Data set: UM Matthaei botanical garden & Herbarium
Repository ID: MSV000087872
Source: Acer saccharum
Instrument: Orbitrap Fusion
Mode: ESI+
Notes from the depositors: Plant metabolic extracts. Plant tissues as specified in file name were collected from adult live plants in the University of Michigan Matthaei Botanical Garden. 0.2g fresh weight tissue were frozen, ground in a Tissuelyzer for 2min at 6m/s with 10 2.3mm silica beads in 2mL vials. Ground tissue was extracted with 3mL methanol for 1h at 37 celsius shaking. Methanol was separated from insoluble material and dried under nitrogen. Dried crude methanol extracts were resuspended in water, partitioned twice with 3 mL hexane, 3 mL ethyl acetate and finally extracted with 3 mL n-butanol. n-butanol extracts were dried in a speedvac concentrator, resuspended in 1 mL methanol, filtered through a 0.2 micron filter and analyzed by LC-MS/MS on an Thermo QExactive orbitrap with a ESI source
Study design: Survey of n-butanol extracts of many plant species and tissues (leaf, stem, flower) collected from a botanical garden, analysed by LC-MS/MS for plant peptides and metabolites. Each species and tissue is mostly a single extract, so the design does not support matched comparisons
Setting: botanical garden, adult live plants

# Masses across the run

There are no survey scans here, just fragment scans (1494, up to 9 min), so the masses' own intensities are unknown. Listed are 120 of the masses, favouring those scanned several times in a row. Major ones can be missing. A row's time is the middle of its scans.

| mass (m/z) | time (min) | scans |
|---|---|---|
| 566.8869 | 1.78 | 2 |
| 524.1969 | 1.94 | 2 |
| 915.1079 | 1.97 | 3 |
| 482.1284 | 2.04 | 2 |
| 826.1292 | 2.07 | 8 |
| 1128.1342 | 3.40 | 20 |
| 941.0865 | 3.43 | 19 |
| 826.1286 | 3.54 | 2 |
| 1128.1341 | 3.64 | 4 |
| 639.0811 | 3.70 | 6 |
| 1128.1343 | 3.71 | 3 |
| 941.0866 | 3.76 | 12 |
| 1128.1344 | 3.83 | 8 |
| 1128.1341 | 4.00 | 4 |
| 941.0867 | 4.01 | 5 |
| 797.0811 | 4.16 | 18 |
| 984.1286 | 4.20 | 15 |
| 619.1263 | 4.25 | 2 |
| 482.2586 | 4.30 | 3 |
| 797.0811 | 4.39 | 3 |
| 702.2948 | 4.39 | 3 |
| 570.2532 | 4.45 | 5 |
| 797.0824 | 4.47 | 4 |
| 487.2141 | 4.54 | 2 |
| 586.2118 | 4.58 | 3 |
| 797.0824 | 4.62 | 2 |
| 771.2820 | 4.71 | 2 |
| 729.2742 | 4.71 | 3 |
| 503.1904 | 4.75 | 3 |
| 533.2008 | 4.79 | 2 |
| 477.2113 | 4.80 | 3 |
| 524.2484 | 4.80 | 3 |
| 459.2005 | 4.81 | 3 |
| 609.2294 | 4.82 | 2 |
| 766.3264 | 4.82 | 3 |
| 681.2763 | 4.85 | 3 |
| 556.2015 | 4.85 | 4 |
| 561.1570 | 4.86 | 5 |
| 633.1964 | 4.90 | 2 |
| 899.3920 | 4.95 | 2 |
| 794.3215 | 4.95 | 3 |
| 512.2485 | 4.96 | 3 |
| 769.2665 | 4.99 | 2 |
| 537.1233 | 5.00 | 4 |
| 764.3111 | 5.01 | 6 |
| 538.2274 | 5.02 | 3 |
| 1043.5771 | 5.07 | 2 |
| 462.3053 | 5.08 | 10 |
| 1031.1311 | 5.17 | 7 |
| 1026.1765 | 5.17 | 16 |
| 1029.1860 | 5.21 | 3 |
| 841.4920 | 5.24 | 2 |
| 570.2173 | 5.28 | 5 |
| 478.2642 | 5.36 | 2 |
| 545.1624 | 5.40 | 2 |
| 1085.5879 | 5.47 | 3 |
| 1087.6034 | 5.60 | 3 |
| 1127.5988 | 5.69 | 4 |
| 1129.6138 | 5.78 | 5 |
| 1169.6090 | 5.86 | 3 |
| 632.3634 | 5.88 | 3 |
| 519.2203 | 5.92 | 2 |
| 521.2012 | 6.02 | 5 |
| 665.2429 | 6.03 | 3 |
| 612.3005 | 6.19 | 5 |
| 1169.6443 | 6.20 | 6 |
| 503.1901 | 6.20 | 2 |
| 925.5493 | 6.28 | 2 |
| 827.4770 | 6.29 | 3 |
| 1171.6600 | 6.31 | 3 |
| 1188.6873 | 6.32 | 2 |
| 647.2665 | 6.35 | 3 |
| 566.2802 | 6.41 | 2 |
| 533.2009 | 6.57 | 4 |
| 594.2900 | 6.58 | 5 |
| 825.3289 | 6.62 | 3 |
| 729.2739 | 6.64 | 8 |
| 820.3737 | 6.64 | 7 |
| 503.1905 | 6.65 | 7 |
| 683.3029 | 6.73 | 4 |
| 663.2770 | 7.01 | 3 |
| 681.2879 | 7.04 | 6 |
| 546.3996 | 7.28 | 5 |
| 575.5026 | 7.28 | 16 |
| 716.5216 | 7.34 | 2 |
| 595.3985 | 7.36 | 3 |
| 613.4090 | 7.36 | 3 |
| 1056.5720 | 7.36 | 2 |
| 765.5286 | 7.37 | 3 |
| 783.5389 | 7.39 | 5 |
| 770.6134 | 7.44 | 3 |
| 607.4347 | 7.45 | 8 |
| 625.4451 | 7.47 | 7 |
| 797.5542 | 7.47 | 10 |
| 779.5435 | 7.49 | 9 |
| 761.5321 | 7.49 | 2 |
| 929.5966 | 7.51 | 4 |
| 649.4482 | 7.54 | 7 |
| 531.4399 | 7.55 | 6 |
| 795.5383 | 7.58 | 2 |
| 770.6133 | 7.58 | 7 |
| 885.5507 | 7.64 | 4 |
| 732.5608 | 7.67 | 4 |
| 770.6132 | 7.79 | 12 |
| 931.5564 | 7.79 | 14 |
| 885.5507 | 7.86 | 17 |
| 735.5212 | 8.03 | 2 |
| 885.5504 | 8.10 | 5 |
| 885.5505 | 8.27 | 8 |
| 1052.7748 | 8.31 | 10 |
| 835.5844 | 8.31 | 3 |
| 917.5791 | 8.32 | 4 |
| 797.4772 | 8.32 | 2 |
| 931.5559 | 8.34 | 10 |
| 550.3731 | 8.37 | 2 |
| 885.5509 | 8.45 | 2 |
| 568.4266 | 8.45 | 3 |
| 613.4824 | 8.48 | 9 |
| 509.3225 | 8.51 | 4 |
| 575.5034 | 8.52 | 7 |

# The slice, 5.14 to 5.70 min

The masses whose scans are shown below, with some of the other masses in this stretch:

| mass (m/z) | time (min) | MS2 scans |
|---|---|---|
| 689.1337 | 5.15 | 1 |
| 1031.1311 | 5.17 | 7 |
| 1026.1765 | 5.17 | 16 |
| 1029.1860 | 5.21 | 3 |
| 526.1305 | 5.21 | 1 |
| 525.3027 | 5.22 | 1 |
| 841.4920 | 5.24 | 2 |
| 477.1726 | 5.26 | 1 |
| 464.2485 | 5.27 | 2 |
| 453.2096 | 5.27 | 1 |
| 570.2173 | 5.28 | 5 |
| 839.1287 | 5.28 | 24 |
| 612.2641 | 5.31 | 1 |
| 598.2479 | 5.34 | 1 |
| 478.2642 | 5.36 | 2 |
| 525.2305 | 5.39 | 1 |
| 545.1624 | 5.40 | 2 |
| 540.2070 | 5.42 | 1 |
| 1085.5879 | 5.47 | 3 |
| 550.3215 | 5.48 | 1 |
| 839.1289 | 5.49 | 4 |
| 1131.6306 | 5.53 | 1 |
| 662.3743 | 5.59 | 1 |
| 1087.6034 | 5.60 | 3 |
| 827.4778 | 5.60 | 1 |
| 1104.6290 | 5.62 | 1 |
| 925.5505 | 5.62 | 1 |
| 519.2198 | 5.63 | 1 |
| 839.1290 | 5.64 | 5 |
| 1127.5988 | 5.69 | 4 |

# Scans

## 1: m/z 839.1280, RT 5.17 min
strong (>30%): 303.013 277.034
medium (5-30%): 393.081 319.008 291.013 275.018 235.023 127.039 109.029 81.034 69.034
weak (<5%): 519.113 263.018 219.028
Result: Ion formula C38H31O22+; adduct and structure open. Confidence 0.98.
Assigned peaks: 519.113 C24H23O13+; 393.081 C18H17O10+; 291.013 C13H7O8+; 277.034 C13H9O7+; 275.018 C13H7O7+; 263.018 C12H7O7+; 235.023 C11H7O6+; 219.028 C11H7O5+; 127.039 C6H7O3+; 109.029 C6H5O2+; 81.034 C5H5O+; 69.034 C4H5O+

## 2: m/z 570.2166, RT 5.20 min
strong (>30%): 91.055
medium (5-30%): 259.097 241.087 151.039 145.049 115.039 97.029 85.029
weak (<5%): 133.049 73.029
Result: Likely formula C26H32O13 ([M+NH4]+, ion C26H36NO13+). Confidence 0.99. Likely class: Benzene and substituted derivatives.
Assigned peaks: 259.097 C15H15O4+; 241.087 C15H13O3+; 151.039 C8H7O3+; 145.049 C6H9O4+; 133.049 C5H9O4+; 115.039 C5H7O3+; 97.029 C5H5O2+; 91.055 C7H7+; 85.029 C4H5O2+; 73.029 C3H5O2+

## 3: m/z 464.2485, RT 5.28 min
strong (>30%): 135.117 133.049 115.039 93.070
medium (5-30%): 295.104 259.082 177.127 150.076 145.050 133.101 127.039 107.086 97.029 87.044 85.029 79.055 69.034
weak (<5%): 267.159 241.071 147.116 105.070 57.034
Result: Likely formula C21H34O10 ([M+NH4]+, ion C21H38NO10+). Confidence 0.99.
Structure candidates for C21H34O10 [M+NH4]+, most likely first: CC1(C)C2CC=C(COC3OC(COC4OCC(O)(CO)C4O)C(O)C(O)C3O)C1C2 (7%); CC1(C)C2CC=C(COC3OC(COC4OC(CO)C(O)C4O)C(O)C(O)C3O)C1C2 (6%); CC1(C)C2C=C(COC3OC(COC4OCC(O)(CO)C4O)C(O)C(O)C3O)CC1C2 (6%); CC1(C)C2CC=C(COC3OC(COC4OCC(O)C(O)C4O)C(O)C(O)C3O)C1C2 (5%); not listed (76%)
Assigned peaks: 295.104 C11H19O9+; 267.159 C15H23O4+; 259.082 C11H15O7+; 241.071 C11H13O6+; 177.127 C12H17O+; 150.076 C5H12NO4+; 147.116 C11H15+; 145.050 C6H9O4+; 135.117 C10H15+; 133.101 C10H13+; 133.049 C5H9O4+; 127.039 C6H7O3+; 115.039 C5H7O3+; 107.086 C8H11+; 105.070 C8H9+; 97.029 C5H5O2+; 93.070 C7H9+; 87.044 C4H7O2+; 85.029 C4H5O2+; 79.055 C6H7+; 69.034 C4H5O+; 57.034 C3H5O+

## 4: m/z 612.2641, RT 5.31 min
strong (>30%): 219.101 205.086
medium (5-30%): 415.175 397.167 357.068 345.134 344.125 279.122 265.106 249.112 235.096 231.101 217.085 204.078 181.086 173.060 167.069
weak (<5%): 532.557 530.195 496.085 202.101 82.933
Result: Likely formula C29H38O13 ([M+NH4]+, ion C29H42NO13+). Confidence 0.99.
Structure candidates for C29H38O13 [M+NH4]+, most likely first: COc1cc(C2OCC3C(c4cc(OC)c(OC5OC(CO)C(O)C(O)C5O)c(OC)c4)OCC23)cc(OC)c1OC (18%); COc1cc(C2OCC3C(c4cc(OC)c(OC)c(OC5OC(CO)C(O)C(O)C5O)c4)OCC23)cc(OC)c1OC (in silico) (3%); not listed (79%)
Assigned peaks: 415.175 C23H27O7+; 357.068 C11H17O13+; 345.134 C19H21O6+; 344.125 C19H20O6+•; 279.122 C15H19O5+; 265.106 C14H17O5+; 249.112 C14H17O4+; 235.096 C13H15O4+; 231.101 C14H15O3+; 219.101 C13H15O3+; 217.085 C13H13O3+; 205.086 C12H13O3+; 204.078 C12H12O3+•; 181.086 C10H13O3+; 173.060 C11H9O2+; 167.069 C9H11O3+

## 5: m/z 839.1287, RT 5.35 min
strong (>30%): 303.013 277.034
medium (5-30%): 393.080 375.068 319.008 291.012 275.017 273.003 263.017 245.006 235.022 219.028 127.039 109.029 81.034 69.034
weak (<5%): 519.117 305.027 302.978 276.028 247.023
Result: Likely formula C38H30O22 ([M+H]+, ion C38H31O22+). Confidence 0.76.
Assigned peaks: 393.080 C18H17O10+; 291.012 C13H7O8+; 277.034 C13H9O7+; 275.017 C13H7O7+; 263.017 C12H7O7+; 247.023 C12H7O6+; 235.022 C11H7O6+; 219.028 C11H7O5+; 127.039 C6H7O3+; 109.029 C6H5O2+; 81.034 C5H5O+; 69.034 C4H5O+

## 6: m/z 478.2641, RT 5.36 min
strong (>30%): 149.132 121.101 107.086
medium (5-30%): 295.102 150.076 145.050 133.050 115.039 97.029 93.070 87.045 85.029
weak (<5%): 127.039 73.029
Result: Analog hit: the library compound | CC1(C)C2CC=C(COC3OC(COC4OCC(O)(CO)C4O)C(O)C(O)C3O)C1C2 | [M+NH4]+ | delta +14.0157 | +CH2. Formula C22H36O10, [M+NH4]+. The scaffold is a hypothesis.
Assigned peaks: 150.076 C5H12NO4+; 149.132 C11H17+; 145.050 C6H9O4+; 133.050 C5H9O4+; 127.039 C6H7O3+; 121.101 C9H13+; 115.039 C5H7O3+; 107.086 C8H11+; 97.029 C5H5O2+; 93.070 C7H9+; 87.045 C4H7O2+; 85.029 C4H5O2+; 73.029 C3H5O2+

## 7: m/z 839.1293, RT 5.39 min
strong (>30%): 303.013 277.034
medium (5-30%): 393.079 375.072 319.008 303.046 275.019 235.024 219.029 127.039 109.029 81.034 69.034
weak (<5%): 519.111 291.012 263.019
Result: Likely formula C38H30O22 ([M+H]+, ion C38H31O22+). Confidence 0.76.
Assigned peaks: 519.111 C24H23O13+; 393.079 C18H17O10+; 375.072 C18H15O9+; 291.012 C13H7O8+; 277.034 C13H9O7+; 275.019 C13H7O7+; 263.019 C12H7O7+; 235.024 C11H7O6+; 219.029 C11H7O5+; 127.039 C6H7O3+; 109.029 C6H5O2+; 81.034 C5H5O+; 69.034 C4H5O+

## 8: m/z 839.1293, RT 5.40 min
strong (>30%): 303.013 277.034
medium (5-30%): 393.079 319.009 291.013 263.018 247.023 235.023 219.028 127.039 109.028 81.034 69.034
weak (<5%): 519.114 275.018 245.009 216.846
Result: Likely formula C38H30O22 ([M+H]+, ion C38H31O22+). Confidence 0.76. Likely class: Tannins.
Assigned peaks: 519.114 C24H23O13+; 291.013 C13H7O8+; 277.034 C13H9O7+; 275.018 C13H7O7+; 263.018 C12H7O7+; 247.023 C12H7O6+; 235.023 C11H7O6+; 219.028 C11H7O5+; 127.039 C6H7O3+; 109.028 C6H5O2+; 81.034 C5H5O+; 69.034 C4H5O+

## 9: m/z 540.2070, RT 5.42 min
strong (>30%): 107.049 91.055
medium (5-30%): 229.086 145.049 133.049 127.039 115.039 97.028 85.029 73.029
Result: Likely formula C25H30O12 ([M+NH4]+, ion C25H34NO12+). Confidence 1.00.
Assigned peaks: 229.086 C14H13O3+; 145.049 C6H9O4+; 133.049 C5H9O4+; 127.039 C6H7O3+; 115.039 C5H7O3+; 107.049 C7H7O+; 97.028 C5H5O2+; 91.055 C7H7+; 85.029 C4H5O2+; 73.029 C3H5O2+

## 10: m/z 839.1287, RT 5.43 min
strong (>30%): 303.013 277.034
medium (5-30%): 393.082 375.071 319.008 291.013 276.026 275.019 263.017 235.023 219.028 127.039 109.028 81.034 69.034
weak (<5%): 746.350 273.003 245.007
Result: Likely formula C38H30O22 ([M+H]+, ion C38H31O22+). Confidence 0.76. Likely class: Tannins.
Assigned peaks: 393.082 C18H17O10+; 375.071 C18H15O9+; 291.013 C13H7O8+; 277.034 C13H9O7+; 275.019 C13H7O7+; 263.017 C12H7O7+; 235.023 C11H7O6+; 219.028 C11H7O5+; 127.039 C6H7O3+; 109.028 C6H5O2+; 81.034 C5H5O+; 69.034 C4H5O+

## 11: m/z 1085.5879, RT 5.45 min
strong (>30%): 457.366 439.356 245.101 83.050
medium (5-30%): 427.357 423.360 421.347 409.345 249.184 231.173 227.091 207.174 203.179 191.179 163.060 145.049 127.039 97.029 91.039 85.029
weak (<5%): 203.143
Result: Ion formula probably C55H89O21+. Confidence 0.79.
Assigned peaks: 457.366 C30H49O3+; 439.356 C30H47O2+; 427.357 C29H47O2+; 423.360 C30H47O+; 421.347 C30H45O+; 409.345 C29H45O+; 249.184 C16H25O2+; 245.101 C11H17O6+; 231.173 C16H23O+; 227.091 C11H15O5+; 207.174 C14H23O+; 203.179 C15H23+; 203.143 C14H19O+; 191.179 C14H23+; 163.060 C6H11O5+; 145.049 C6H9O4+; 127.039 C6H7O3+; 97.029 C5H5O2+; 91.039 C3H7O3+; 85.029 C4H5O2+; 83.050 C5H7O+

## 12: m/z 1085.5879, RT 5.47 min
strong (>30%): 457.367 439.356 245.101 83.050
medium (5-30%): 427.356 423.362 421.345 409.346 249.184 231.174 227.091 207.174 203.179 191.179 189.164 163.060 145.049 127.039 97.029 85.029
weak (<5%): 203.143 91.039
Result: Ion formula probably C55H89O21+. Confidence 0.79.
Assigned peaks: 457.367 C30H49O3+; 439.356 C30H47O2+; 427.356 C29H47O2+; 423.362 C30H47O+; 421.345 C30H45O+; 409.346 C29H45O+; 249.184 C16H25O2+; 245.101 C11H17O6+; 231.174 C16H23O+; 227.091 C11H15O5+; 207.174 C14H23O+; 203.179 C15H23+; 203.143 C14H19O+; 191.179 C14H23+; 189.164 C14H21+; 163.060 C6H11O5+; 145.049 C6H9O4+; 127.039 C6H7O3+; 97.029 C5H5O2+; 91.039 C3H7O3+; 85.029 C4H5O2+; 83.050 C5H7O+

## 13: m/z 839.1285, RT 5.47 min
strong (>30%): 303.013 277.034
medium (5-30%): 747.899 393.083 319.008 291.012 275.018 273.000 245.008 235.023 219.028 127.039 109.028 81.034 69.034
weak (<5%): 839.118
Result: Likely formula C38H30O22 ([M+H]+, ion C38H31O22+). Confidence 0.76.
Assigned peaks: 393.083 C18H17O10+; 291.012 C13H7O8+; 277.034 C13H9O7+; 275.018 C13H7O7+; 235.023 C11H7O6+; 219.028 C11H7O5+; 127.039 C6H7O3+; 109.028 C6H5O2+; 81.034 C5H5O+; 69.034 C4H5O+

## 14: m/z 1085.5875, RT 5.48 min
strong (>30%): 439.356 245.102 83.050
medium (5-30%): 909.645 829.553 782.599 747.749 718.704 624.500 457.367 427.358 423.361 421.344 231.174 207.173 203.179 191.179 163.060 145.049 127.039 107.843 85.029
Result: Ion formula probably C55H89O21+. Confidence 0.79.
Assigned peaks: 829.553 C41H81O16+; 457.367 C30H49O3+; 439.356 C30H47O2+; 427.358 C29H47O2+; 423.361 C30H47O+; 421.344 C30H45O+; 245.102 C11H17O6+; 231.174 C16H23O+; 207.173 C14H23O+; 203.179 C15H23+; 191.179 C14H23+; 163.060 C6H11O5+; 145.049 C6H9O4+; 127.039 C6H7O3+; 85.029 C4H5O2+; 83.050 C5H7O+

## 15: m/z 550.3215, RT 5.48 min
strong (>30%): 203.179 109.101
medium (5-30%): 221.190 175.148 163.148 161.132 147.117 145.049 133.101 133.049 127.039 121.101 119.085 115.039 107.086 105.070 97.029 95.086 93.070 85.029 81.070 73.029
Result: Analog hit: a known compound | CC(O)C=CC1C(C)CC(OC2OC(COC3OCC(O)(CO)C3O)C(O)C(O)C2O)CC1(C)C | [M+NH4]+ | delta +26.0157 | +C2H2. Ion C26H48NO11+, neutral C26H44O11. The scaffold is a hypothesis.
Assigned peaks: 221.190 C15H25O+; 203.179 C15H23+; 175.148 C13H19+; 163.148 C12H19+; 161.132 C12H17+; 147.117 C11H15+; 145.049 C6H9O4+; 133.101 C10H13+; 133.049 C5H9O4+; 127.039 C6H7O3+; 121.101 C9H13+; 119.085 C9H11+; 115.039 C5H7O3+; 109.101 C8H13+; 107.086 C8H11+; 105.070 C8H9+; 97.029 C5H5O2+; 95.086 C7H11+; 93.070 C7H9+; 85.029 C4H5O2+; 81.070 C6H9+

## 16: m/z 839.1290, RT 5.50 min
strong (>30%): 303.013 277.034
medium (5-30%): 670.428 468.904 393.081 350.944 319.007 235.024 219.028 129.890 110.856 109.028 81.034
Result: Likely formula C38H30O22 ([M+H]+, ion C38H31O22+). Confidence 0.74.
Assigned peaks: 393.081 C18H17O10+; 277.034 C13H9O7+; 235.024 C11H7O6+; 219.028 C11H7O5+; 109.028 C6H5O2+; 81.034 C5H5O+

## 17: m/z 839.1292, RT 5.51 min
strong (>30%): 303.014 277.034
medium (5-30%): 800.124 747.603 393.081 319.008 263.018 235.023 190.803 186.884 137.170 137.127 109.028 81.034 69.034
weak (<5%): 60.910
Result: Likely formula C38H30O22 ([M+H]+, ion C38H31O22+). Confidence 0.73.
Assigned peaks: 393.081 C18H17O10+; 277.034 C13H9O7+; 263.018 C12H7O7+; 235.023 C11H7O6+; 109.028 C6H5O2+; 81.034 C5H5O+; 69.034 C4H5O+

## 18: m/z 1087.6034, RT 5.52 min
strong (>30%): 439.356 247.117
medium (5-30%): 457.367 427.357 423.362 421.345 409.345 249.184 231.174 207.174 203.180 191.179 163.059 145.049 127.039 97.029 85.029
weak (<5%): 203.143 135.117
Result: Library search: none. No confident formula. Small ions: 127.039 C6H7O3+, 97.029 C5H5O2+, 85.029 C4H5O2+.

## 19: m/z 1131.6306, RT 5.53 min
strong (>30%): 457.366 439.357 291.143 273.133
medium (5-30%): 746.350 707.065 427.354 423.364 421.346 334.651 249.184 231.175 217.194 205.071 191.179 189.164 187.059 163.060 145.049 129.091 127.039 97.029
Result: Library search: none. No confident formula. Small ions: 97.029 C5H5O2+.

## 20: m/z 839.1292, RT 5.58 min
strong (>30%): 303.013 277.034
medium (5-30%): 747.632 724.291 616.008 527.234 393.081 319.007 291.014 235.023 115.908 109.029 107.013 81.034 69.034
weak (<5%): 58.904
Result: Likely formula C38H30O22 ([M+H]+, ion C38H31O22+). Confidence 0.74.
Assigned peaks: 393.081 C18H17O10+; 291.014 C13H7O8+; 277.034 C13H9O7+; 235.023 C11H7O6+; 109.029 C6H5O2+; 81.034 C5H5O+; 69.034 C4H5O+

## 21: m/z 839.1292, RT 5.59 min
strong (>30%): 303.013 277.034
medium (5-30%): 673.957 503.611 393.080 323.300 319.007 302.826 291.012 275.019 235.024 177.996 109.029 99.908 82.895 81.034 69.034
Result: Likely formula C38H30O22 ([M+H]+, ion C38H31O22+). Confidence 0.74. Likely class: Tannins.
Assigned peaks: 393.080 C18H17O10+; 291.012 C13H7O8+; 277.034 C13H9O7+; 275.019 C13H7O7+; 235.024 C11H7O6+; 109.029 C6H5O2+; 81.034 C5H5O+; 69.034 C4H5O+

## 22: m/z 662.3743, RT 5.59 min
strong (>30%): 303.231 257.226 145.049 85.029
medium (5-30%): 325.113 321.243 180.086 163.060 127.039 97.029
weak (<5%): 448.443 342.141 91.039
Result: Likely formula C32H52O13 ([M+NH4]+, ion C32H56NO13+). Confidence 0.99.
Assigned peaks: 342.141 C12H24NO10+; 325.113 C12H21O10+; 321.243 C20H33O3+; 303.231 C20H31O2+; 257.226 C19H29+; 180.086 C6H14NO5+; 163.060 C6H11O5+; 145.049 C6H9O4+; 127.039 C6H7O3+; 97.029 C5H5O2+; 91.039 C3H7O3+; 85.029 C4H5O2+

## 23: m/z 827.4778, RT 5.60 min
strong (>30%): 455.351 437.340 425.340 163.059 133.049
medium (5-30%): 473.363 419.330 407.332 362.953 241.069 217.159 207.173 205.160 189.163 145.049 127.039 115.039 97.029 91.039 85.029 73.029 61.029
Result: Likely formula C43H70O15 ([M+H]+, ion C43H71O15+). Confidence 0.95.
Assigned peaks: 473.363 C30H49O4+; 455.351 C30H47O3+; 437.340 C30H45O2+; 425.340 C29H45O2+; 419.330 C30H43O+; 407.332 C29H43O+; 241.069 C11H13O6+; 217.159 C15H21O+; 207.173 C14H23O+; 189.163 C14H21+; 163.059 C6H11O5+; 145.049 C6H9O4+; 133.049 C5H9O4+; 127.039 C6H7O3+; 115.039 C5H7O3+; 97.029 C5H5O2+; 91.039 C3H7O3+; 85.029 C4H5O2+; 73.029 C3H5O2+; 61.029 C2H5O2+

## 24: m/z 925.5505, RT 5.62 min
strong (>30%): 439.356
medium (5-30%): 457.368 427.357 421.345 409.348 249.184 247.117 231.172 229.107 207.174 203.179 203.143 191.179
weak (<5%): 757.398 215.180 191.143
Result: Ion formula probably C49H81O16+. Confidence 0.58.
Assigned peaks: 757.398 C38H61O15+; 457.368 C30H49O3+; 439.356 C30H47O2+; 427.357 C29H47O2+; 421.345 C30H45O+; 409.348 C29H45O+; 249.184 C16H25O2+; 247.117 C11H19O6+; 229.107 C11H17O5+; 215.180 C16H23+; 207.174 C14H23O+; 203.179 C15H23+; 203.143 C14H19O+; 191.179 C14H23+; 191.143 C13H19O+

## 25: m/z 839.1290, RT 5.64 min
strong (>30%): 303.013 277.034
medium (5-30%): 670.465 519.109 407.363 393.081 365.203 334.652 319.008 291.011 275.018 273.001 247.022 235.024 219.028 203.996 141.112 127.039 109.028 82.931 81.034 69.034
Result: Likely formula C38H30O22 ([M+H]+, ion C38H31O22+). Confidence 0.75. Likely class: Tannins.
Assigned peaks: 519.109 C31H19O8+; 393.081 C18H17O10+; 277.034 C13H9O7+; 275.018 C13H7O7+; 235.024 C11H7O6+; 219.028 C11H7O5+; 127.039 C6H7O3+; 109.028 C6H5O2+; 81.034 C5H5O+; 69.034 C4H5O+

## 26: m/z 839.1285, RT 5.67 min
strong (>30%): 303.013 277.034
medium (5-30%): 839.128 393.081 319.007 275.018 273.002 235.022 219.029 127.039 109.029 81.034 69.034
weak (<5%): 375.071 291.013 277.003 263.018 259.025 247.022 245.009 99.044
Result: Likely formula C38H30O22 ([M+H]+, ion C38H31O22+). Confidence 0.76.
Assigned peaks: 839.128 precursor; 393.081 C18H17O10+; 375.071 C18H15O9+; 291.013 C13H7O8+; 277.034 C13H9O7+; 275.018 C13H7O7+; 263.018 C12H7O7+; 247.022 C12H7O6+; 235.022 C11H7O6+; 219.029 C11H7O5+; 127.039 C6H7O3+; 109.029 C6H5O2+; 99.044 C5H7O2+; 81.034 C5H5O+; 69.034 C4H5O+

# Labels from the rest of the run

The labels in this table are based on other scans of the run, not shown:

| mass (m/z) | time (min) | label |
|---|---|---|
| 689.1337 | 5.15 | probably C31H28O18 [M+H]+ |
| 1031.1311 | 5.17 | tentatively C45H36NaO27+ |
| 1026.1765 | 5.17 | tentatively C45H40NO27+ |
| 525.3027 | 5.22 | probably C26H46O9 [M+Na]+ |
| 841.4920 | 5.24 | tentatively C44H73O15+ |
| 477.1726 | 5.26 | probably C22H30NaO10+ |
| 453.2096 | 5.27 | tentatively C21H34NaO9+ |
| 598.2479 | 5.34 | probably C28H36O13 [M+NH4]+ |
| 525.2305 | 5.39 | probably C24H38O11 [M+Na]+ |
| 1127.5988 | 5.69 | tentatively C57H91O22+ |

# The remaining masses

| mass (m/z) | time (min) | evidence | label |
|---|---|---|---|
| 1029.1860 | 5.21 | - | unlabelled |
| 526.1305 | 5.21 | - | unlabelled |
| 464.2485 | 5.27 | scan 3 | probably C21H34O10 [M+NH4]+ |
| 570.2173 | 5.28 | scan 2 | probably C26H32O13 [M+NH4]+ |
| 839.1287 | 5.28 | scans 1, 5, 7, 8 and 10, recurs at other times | probably C38H30O22 [M+H]+ (perhaps background, or a peak's tail) |
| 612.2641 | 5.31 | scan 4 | probably C29H38O13 [M+NH4]+ |
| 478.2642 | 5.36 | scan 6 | probably C22H36O10 [M+NH4]+ |
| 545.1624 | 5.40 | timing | probably [M+Na]+ of the molecule that gives 540.2070 (C25H30O12) |
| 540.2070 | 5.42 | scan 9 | probably C25H30O12 [M+NH4]+ |
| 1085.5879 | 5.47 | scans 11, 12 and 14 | tentatively C55H89O21+ |
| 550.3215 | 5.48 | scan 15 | probably C26H44O11 [M+NH4]+ |
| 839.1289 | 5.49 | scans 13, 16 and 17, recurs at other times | probably C38H30O22 [M+H]+ (perhaps background, or a peak's tail) |
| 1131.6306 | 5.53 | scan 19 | unlabelled |
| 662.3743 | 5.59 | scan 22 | probably C32H52O13 [M+NH4]+ |
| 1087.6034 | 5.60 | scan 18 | unlabelled |
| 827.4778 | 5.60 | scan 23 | probably C43H70O15 [M+H]+ |
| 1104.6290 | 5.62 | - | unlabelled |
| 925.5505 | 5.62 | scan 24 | tentatively C49H81O16+ |
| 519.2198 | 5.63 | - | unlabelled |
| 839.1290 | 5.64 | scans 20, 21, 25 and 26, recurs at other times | probably C38H30O22 [M+H]+ (perhaps background, or a peak's tail) |

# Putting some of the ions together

- At 5.42 min, 2 masses probably come from one molecule, C25H30O12: 540.2070 [M+NH4]+ and 545.1624 [M+Na]+.